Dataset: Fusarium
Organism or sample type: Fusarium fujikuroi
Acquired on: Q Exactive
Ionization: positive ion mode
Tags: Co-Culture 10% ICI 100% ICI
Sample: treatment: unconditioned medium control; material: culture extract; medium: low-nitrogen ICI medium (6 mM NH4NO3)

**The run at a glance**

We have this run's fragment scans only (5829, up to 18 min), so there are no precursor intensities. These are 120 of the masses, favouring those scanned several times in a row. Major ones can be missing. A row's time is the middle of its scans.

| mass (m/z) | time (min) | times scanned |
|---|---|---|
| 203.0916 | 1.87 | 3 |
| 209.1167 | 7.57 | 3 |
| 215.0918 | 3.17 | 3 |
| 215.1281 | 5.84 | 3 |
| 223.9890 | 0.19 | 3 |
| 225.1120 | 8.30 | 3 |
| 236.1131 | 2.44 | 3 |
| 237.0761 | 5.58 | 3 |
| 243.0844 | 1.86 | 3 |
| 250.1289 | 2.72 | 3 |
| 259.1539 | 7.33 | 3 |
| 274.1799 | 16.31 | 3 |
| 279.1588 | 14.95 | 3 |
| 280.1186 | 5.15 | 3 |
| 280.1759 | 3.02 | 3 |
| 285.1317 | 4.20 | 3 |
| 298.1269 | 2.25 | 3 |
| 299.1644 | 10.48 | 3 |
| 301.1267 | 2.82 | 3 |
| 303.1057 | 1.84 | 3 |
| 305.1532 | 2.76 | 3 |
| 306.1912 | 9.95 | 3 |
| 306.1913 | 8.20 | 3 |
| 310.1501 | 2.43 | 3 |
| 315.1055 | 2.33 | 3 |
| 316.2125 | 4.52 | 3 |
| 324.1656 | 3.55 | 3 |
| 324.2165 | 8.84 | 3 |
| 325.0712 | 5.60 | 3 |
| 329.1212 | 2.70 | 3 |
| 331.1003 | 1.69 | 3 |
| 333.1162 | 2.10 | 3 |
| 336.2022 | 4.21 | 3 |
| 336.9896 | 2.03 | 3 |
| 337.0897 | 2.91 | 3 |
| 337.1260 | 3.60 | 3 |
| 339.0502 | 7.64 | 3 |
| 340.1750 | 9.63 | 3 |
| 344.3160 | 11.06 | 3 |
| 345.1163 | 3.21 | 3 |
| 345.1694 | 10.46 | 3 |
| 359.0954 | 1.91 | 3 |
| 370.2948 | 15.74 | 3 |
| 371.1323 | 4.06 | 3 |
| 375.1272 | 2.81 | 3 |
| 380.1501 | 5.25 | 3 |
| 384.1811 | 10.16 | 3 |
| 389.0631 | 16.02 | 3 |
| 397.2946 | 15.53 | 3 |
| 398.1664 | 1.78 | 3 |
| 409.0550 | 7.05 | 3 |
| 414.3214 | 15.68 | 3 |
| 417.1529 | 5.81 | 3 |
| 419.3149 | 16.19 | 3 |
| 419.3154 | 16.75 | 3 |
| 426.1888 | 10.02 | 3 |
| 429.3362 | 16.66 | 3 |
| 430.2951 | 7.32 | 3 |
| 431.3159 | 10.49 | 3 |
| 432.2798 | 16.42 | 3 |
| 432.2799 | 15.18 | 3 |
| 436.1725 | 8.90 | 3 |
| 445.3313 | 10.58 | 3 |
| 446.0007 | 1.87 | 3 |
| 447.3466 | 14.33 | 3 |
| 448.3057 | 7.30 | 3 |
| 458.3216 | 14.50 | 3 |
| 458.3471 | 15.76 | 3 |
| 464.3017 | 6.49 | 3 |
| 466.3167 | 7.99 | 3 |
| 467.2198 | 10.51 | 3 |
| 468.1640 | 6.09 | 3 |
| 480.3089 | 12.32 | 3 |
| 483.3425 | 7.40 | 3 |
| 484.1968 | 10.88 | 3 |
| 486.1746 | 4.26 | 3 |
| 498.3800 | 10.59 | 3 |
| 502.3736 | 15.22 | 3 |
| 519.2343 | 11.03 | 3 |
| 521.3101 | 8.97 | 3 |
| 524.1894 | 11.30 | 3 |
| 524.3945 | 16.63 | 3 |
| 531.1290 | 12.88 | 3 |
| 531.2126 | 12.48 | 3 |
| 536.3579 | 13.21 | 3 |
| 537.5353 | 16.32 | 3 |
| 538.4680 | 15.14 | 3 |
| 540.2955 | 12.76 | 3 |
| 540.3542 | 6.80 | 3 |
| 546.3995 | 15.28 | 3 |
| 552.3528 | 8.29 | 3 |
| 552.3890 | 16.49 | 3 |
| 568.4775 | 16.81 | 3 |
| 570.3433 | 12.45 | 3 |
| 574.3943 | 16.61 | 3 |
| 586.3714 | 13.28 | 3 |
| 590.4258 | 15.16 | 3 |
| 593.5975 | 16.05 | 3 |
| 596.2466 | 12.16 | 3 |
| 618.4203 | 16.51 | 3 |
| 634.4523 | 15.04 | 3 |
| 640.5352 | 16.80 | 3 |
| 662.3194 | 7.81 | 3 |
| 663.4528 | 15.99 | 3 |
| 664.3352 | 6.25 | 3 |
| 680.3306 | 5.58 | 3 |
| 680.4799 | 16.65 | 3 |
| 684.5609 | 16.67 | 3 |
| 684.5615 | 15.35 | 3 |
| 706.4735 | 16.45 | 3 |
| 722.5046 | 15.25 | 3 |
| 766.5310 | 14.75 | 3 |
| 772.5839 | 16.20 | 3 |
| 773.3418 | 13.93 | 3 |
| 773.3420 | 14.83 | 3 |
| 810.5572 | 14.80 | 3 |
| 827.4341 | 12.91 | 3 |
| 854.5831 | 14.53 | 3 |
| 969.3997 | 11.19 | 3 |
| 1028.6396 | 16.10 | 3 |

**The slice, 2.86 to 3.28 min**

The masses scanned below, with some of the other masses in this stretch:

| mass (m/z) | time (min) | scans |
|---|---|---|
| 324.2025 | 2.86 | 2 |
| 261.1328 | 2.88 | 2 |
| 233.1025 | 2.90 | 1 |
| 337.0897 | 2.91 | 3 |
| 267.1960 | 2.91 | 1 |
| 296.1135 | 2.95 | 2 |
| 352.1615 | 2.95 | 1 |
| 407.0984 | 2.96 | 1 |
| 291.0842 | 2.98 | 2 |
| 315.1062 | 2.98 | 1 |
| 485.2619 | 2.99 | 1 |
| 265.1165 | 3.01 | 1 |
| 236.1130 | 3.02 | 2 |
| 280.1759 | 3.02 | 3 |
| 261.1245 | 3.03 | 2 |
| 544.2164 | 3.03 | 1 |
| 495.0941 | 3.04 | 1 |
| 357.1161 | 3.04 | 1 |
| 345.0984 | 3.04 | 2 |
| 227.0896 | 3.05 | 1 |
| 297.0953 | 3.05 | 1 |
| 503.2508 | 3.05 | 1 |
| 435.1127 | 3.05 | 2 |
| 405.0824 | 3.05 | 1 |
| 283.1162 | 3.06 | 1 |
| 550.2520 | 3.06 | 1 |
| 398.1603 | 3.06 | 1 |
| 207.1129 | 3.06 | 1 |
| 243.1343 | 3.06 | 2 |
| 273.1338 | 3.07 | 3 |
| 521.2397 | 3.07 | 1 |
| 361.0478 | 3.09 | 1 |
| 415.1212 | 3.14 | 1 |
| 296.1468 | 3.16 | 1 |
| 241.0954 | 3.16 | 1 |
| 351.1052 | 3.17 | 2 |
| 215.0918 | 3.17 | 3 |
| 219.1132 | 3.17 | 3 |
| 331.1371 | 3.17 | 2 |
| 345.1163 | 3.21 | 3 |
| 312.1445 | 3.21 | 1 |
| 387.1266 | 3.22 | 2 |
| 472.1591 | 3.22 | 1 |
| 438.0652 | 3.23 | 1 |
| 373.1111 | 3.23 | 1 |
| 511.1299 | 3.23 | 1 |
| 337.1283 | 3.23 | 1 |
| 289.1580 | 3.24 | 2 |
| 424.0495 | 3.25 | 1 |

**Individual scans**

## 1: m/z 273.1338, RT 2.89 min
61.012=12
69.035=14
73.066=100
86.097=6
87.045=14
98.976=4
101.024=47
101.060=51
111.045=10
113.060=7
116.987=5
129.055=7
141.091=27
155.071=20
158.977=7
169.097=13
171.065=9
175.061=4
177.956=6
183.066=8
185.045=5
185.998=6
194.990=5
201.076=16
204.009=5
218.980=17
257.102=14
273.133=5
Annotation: Neutral losses: C5H8O4 to 141.091. Formula candidates: C13H21O6+ 0.59. The first would be C13H20O6 as [M+H]+. Assuming C13H21O6+: assigned product ions: 257.102 C12H17O6+, 201.076 C9H13O5+, 185.045 C8H9O5+, 183.066 C9H11O4+, 175.061 C7H11O5+, 171.065 C8H11O4+, 155.071 C8H11O3+, 141.091 C8H13O2+, 129.055 C6H9O3+, 113.060 C6H9O2+, 111.045 C6H7O2+, 101.060 C5H9O2+, 101.024 C4H5O3+, 87.045 C4H7O2+, 73.066 C4H9O+, 69.035 C4H5O+. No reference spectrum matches.

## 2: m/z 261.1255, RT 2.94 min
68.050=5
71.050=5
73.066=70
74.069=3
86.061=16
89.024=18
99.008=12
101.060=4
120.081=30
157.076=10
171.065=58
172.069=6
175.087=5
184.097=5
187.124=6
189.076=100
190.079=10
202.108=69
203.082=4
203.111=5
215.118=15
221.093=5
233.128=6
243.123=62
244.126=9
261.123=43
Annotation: By mass alone: 120.081 C8H10N+, 99.008 C4H3O3+, 89.024 C3H5O3+, 86.061 C4H8NO+, 73.066 C4H9O+. Often a marker: 120.081 (phenylalanine immonium); isomers are possible. Formula: undetermined. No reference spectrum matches.

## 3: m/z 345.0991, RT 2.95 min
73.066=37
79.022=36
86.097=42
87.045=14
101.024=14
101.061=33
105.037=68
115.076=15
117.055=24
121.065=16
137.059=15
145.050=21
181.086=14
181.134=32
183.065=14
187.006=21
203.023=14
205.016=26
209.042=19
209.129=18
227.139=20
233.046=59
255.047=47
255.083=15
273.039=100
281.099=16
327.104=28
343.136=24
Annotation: By mass alone: 121.065 C8H9O+, 117.055 C5H9O3+, 115.076 C6H11O2+, 101.061 C5H9O2+, 101.024 C4H5O3+, 87.045 C4H7O2+, 86.097 C5H12N+, 73.066 C4H9O+. Often a marker: 86.097 (leucine or isoleucine immonium); isomers are possible. Formula: undetermined. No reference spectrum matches.

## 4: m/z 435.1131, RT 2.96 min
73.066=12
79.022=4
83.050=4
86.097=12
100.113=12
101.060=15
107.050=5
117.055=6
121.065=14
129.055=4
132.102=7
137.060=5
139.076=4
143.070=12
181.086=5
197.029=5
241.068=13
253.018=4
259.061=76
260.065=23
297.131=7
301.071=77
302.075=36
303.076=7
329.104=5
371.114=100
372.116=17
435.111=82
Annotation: By mass alone: 132.102 C6H14NO2+, 117.055 C5H9O3+, 107.050 C7H7O+, 101.060 C5H9O2+, 100.113 C6H14N+, 86.097 C5H12N+. Formula: undetermined. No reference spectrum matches.

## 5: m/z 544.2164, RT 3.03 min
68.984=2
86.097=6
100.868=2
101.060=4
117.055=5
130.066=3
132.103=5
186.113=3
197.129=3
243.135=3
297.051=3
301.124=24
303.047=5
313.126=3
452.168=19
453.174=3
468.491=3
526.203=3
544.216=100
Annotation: By mass alone: 132.103 C6H14NO2+, 130.066 C9H8N+, 117.055 C5H9O3+, 101.060 C5H9O2+, 86.097 C5H12N+. Often a marker: 86.097 (leucine or isoleucine immonium); isomers are possible. Formula: undetermined. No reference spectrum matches.

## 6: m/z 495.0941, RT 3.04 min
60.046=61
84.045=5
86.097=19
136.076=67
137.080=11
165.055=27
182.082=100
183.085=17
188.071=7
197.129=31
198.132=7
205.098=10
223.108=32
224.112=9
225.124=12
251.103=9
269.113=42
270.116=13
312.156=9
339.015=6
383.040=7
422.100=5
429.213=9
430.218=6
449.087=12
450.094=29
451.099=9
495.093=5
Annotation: By mass alone: 136.076 C8H10NO+, 86.097 C5H12N+, 84.045 C4H6NO+. Often a marker: 136.076 (tyrosine immonium), 86.097 (leucine or isoleucine immonium); isomers are possible. Formula: undetermined. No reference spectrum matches.

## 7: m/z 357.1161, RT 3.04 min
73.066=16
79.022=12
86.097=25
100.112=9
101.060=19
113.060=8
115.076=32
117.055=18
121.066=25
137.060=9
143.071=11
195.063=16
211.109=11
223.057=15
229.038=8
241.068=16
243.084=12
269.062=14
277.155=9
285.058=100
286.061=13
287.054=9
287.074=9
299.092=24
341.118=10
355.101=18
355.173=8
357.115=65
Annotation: Neutral losses: C6H10O5 to 195.063. By mass alone: 143.071 C7H11O3+, 121.066 C8H9O+, 117.055 C5H9O3+, 115.076 C6H11O2+, 113.060 C6H9O2+, 101.060 C5H9O2+, 100.112 C6H14N+, 86.097 C5H12N+. Often a marker: 86.097 (leucine or isoleucine immonium); isomers are possible. Formula: undetermined. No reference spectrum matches.

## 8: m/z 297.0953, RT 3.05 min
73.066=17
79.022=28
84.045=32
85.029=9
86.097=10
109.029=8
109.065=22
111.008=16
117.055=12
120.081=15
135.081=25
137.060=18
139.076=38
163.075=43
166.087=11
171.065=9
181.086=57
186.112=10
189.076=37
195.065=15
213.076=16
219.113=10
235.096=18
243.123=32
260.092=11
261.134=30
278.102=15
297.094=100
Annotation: By mass alone: 135.081 C9H11O+, 120.081 C8H10N+, 117.055 C5H9O3+, 111.008 C5H3O3+, 109.065 C7H9O+, 109.029 C6H5O2+, 86.097 C5H12N+, 85.029 C4H5O2+, 84.045 C4H6NO+, 73.066 C4H9O+. Often a marker: 120.081 (phenylalanine immonium), 86.097 (leucine or isoleucine immonium), 84.045 (glutamate or glutamine fragment); isomers are possible. Formula: undetermined. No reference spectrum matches.

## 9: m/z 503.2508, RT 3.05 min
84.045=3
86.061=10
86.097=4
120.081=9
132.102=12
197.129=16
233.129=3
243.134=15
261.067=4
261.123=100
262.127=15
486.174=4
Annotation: By mass alone: 132.102 C6H14NO2+, 120.081 C8H10N+, 86.061 C4H8NO+. Formula: undetermined. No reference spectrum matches.

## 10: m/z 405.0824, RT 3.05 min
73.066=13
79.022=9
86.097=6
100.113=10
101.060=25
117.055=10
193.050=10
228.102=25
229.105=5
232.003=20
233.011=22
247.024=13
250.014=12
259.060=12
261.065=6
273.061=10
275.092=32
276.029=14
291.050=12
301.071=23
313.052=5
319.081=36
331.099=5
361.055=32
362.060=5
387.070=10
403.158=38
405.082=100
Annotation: By mass alone: 117.055 C5H9O3+, 101.060 C5H9O2+, 100.113 C6H14N+, 86.097 C5H12N+, 73.066 C4H9O+. Often a marker: 86.097 (leucine or isoleucine immonium); isomers are possible. Formula: undetermined. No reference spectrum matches.

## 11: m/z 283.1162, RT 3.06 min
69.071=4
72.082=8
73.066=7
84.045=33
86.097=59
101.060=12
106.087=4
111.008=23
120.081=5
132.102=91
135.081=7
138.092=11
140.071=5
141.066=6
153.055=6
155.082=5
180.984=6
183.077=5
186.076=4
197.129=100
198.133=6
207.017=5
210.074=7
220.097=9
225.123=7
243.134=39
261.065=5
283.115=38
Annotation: By mass alone: 155.082 C7H11N2O2+, 141.066 C6H9N2O2+, 138.092 C8H12NO+, 135.081 C9H11O+, 132.102 C6H14NO2+, 111.008 C5H3O3+, 101.060 C5H9O2+, 86.097 C5H12N+, 84.045 C4H6NO+, 73.066 C4H9O+. Often a marker: 86.097 (leucine or isoleucine immonium), 84.045 (glutamate or glutamine fragment); isomers are possible. Formula: undetermined. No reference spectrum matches.

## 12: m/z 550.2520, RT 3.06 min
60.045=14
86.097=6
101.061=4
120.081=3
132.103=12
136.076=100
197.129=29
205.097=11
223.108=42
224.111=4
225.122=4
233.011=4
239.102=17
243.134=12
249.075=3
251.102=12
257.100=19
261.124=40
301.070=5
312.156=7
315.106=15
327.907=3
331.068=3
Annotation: By mass alone: 136.076 C8H10NO+, 132.103 C6H14NO2+, 86.097 C5H12N+. Often a marker: 136.076 (tyrosine immonium); isomers are possible. Formula: undetermined. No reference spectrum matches.

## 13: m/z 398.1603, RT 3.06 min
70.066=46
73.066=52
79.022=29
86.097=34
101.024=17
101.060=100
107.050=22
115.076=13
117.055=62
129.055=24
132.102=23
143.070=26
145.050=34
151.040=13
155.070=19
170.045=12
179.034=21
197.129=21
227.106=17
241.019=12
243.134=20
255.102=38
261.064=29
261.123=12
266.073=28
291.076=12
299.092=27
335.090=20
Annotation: Formula candidates: C22H24NO6+ 0.78. The first would be C22H23NO6 as [M+H]+. Assuming C22H24NO6+: fragment formulas: 299.092 C17H15O5+, 255.102 C16H15O3+, 179.034 C9H7O4+, 170.045 C7H8NO4+, 155.070 C8H11O3+, 151.040 C8H7O3+, 145.050 C6H9O4+, 143.070 C7H11O3+, 132.102 C6H14NO2+, 129.055 C6H9O3+, 117.055 C5H9O3+, 115.076 C6H11O2+, 107.050 C7H7O+, 101.060 C5H9O2+, 101.024 C4H5O3+, 86.097 C5H12N+, 73.066 C4H9O+, 70.066 C4H8N+. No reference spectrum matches.

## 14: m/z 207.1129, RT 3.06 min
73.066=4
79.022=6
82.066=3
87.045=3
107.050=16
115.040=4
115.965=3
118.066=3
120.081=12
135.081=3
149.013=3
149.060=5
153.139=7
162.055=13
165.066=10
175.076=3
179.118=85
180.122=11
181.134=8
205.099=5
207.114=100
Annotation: Ion C11H15N2O2+, likely [M+H]+ of C11H14N2O2; structure open.
Peak assignments: m/z 73.066 C4H9O+ loss of C7H6N2O; m/z 107.050 C7H7O+ loss of C4H8N2O; m/z 120.081 C8H10N+ loss of C3H5NO2; m/z 149.060 C9H9O2+ loss of C2H6N2; m/z 162.055 C9H8NO2+ loss of C2H7N; m/z 165.066 C8H9N2O2+ loss of C3H6; m/z 179.118 C10H15N2O+ loss of CO; m/z 207.114 precursor

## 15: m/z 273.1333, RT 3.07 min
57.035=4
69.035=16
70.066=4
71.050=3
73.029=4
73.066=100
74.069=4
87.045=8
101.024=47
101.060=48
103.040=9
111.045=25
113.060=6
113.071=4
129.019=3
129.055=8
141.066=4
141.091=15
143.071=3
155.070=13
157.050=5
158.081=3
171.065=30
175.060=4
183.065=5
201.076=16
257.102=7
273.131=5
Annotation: Neutral losses: C5H8O4 to 141.091. Formula candidates: C13H21O6+ 0.83. The first would be C13H20O6 as [M+H]+. Assuming C13H21O6+: fragments: 257.102 C12H17O6+, 201.076 C9H13O5+, 183.065 C9H11O4+, 171.065 C8H11O4+, 157.050 C7H9O4+, 155.070 C8H11O3+, 141.091 C8H13O2+, 129.055 C6H9O3+, 113.060 C6H9O2+, 111.045 C6H7O2+, 103.040 C4H7O3+, 101.060 C5H9O2+, 101.024 C4H5O3+, 87.045 C4H7O2+, 73.066 C4H9O+, 69.035 C4H5O+, 57.035 C3H5O+. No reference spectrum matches.

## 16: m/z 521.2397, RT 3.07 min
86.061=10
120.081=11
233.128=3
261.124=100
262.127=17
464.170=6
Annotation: Ion formula C28H33N4O6+; adduct and structure open. Class: Carboxylic acids and derivatives.
Peak assignments: m/z 86.061 C4H8NO+; m/z 120.081 C8H10N+; m/z 261.124 C14H17N2O3+

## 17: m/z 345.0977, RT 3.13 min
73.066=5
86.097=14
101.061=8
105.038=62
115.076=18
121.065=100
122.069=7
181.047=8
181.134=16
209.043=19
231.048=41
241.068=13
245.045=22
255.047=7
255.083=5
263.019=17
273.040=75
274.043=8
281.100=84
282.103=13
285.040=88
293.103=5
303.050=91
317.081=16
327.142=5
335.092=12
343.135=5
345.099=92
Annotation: By mass alone: 121.065 C8H9O+, 115.076 C6H11O2+, 101.061 C5H9O2+, 86.097 C5H12N+. Formula: undetermined. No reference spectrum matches.

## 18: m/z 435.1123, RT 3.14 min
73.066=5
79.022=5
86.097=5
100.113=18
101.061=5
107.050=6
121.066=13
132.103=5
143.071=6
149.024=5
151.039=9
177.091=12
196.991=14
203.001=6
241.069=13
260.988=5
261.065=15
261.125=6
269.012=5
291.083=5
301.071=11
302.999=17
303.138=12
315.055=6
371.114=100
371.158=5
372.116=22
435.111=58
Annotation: By mass alone: 143.071 C7H11O3+, 132.103 C6H14NO2+, 121.066 C8H9O+, 107.050 C7H7O+, 101.061 C5H9O2+, 100.113 C6H14N+. Formula: undetermined. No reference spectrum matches.

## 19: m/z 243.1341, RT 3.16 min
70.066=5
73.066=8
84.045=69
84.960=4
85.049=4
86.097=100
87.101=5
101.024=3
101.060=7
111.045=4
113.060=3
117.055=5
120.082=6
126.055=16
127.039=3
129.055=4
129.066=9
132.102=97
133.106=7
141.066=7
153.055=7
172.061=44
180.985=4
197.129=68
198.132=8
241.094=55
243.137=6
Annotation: Ion C11H19N2O4+, likely [M+H]+ of C11H18N2O4; structure open.
Peak assignments: m/z 70.066 C4H8N+ loss of C7H11NO4; m/z 73.066 C4H9O+ loss of C7H10N2O3; m/z 84.045 C4H6NO+ loss of C7H13NO3; m/z 86.097 C5H12N+ loss of C6H7NO4; m/z 101.060 C5H9O2+ loss of C6H10N2O2; m/z 111.045 C6H7O2+ loss of C5H12N2O2; m/z 117.055 C5H9O3+ loss of C6H10N2O; m/z 120.082 C8H10N+ loss of C3H9NO4; m/z 126.055 C6H8NO2+ loss of C5H11NO2; m/z 129.066 C5H9N2O2+ loss of C6H10O2; m/z 132.102 C6H14NO2+ loss of C5H5NO2; m/z 141.066 C6H9N2O2+ loss of C5H10O2; m/z 153.055 C8H9O3+ loss of C3H10N2O; m/z 172.061 C7H10NO4+ loss of C4H9N; m/z 197.129 C10H17N2O2+ loss of CH2O2; m/z 243.137 precursor
Structure candidates for C11H18N2O4 [M+H]+, most likely first: Pyroglutamylleucine, CC(C)CC(NC(=O)C1CCC(=O)N1)C(=O)O 0.13; CC(C)CC1NC(=O)C(CCC(=O)O)NC1=O 0.03; other 0.84

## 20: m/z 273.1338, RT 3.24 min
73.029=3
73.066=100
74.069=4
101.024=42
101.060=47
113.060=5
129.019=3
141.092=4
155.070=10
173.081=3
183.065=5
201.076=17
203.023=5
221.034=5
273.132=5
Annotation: Formula candidates: C13H21O6+ 0.65. The first would be C13H20O6 as [M+H]+. Assuming C13H21O6+: assigned ions: 201.076 C9H13O5+, 183.065 C9H11O4+, 155.070 C8H11O3+, 113.060 C6H9O2+, 101.060 C5H9O2+, 101.024 C4H5O3+, 73.066 C4H9O+. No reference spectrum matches.

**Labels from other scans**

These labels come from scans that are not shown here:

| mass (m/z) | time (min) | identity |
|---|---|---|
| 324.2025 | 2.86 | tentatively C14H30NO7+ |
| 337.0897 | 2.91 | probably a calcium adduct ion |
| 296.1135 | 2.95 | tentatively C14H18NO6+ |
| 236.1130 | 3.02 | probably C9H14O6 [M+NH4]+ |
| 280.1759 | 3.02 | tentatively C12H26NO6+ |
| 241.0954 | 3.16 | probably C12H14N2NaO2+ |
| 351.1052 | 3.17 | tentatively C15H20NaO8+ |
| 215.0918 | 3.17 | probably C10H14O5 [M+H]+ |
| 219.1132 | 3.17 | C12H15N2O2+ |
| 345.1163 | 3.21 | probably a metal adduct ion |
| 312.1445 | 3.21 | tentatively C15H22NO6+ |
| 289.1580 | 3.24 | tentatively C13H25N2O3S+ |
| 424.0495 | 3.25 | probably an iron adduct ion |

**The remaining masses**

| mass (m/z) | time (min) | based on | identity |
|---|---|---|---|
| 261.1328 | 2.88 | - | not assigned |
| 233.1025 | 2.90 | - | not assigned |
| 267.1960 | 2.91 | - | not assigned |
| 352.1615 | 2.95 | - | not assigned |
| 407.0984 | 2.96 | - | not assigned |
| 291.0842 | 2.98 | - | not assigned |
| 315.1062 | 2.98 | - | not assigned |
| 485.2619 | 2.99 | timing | probably [2M+H]+ of the molecule that gives 243.1343 (C11H18N2O4) |
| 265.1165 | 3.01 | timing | probably [M+Na]+ of the molecule that gives 243.1343 (C11H18N2O4) |
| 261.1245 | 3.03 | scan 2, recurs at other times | not assigned (perhaps background, or a peak's tail) |
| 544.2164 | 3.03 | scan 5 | not assigned |
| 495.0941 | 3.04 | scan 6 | not assigned |
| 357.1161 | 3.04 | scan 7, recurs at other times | not assigned (perhaps background, or a peak's tail) |
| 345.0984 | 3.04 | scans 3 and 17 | not assigned |
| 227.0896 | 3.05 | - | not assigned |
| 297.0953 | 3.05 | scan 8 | not assigned |
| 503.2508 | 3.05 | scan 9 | not assigned |
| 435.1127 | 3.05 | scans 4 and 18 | not assigned |
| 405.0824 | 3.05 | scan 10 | not assigned |
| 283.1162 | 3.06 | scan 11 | not assigned |
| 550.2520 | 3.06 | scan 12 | not assigned |
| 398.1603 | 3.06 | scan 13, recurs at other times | not assigned (perhaps background, or a peak's tail) |
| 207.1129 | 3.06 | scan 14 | probably C11H14N2O2 [M+H]+ |
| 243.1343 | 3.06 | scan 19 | probably C11H18N2O4 [M+H]+ |
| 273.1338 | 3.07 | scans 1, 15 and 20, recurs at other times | not assigned (perhaps background, or a peak's tail) |
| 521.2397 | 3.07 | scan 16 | C28H33N4O6+ |
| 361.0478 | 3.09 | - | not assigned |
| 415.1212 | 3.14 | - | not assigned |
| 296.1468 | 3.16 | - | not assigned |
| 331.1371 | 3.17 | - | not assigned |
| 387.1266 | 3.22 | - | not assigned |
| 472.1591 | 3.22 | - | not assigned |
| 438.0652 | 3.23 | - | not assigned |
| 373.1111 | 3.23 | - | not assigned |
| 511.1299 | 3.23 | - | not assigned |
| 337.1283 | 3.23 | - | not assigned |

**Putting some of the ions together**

- At 3.06 min, 3 masses probably come from one molecule, C11H18N2O4: 243.1343 [M+H]+, 265.1165 [M+Na]+ and 485.2619 [2M+H]+.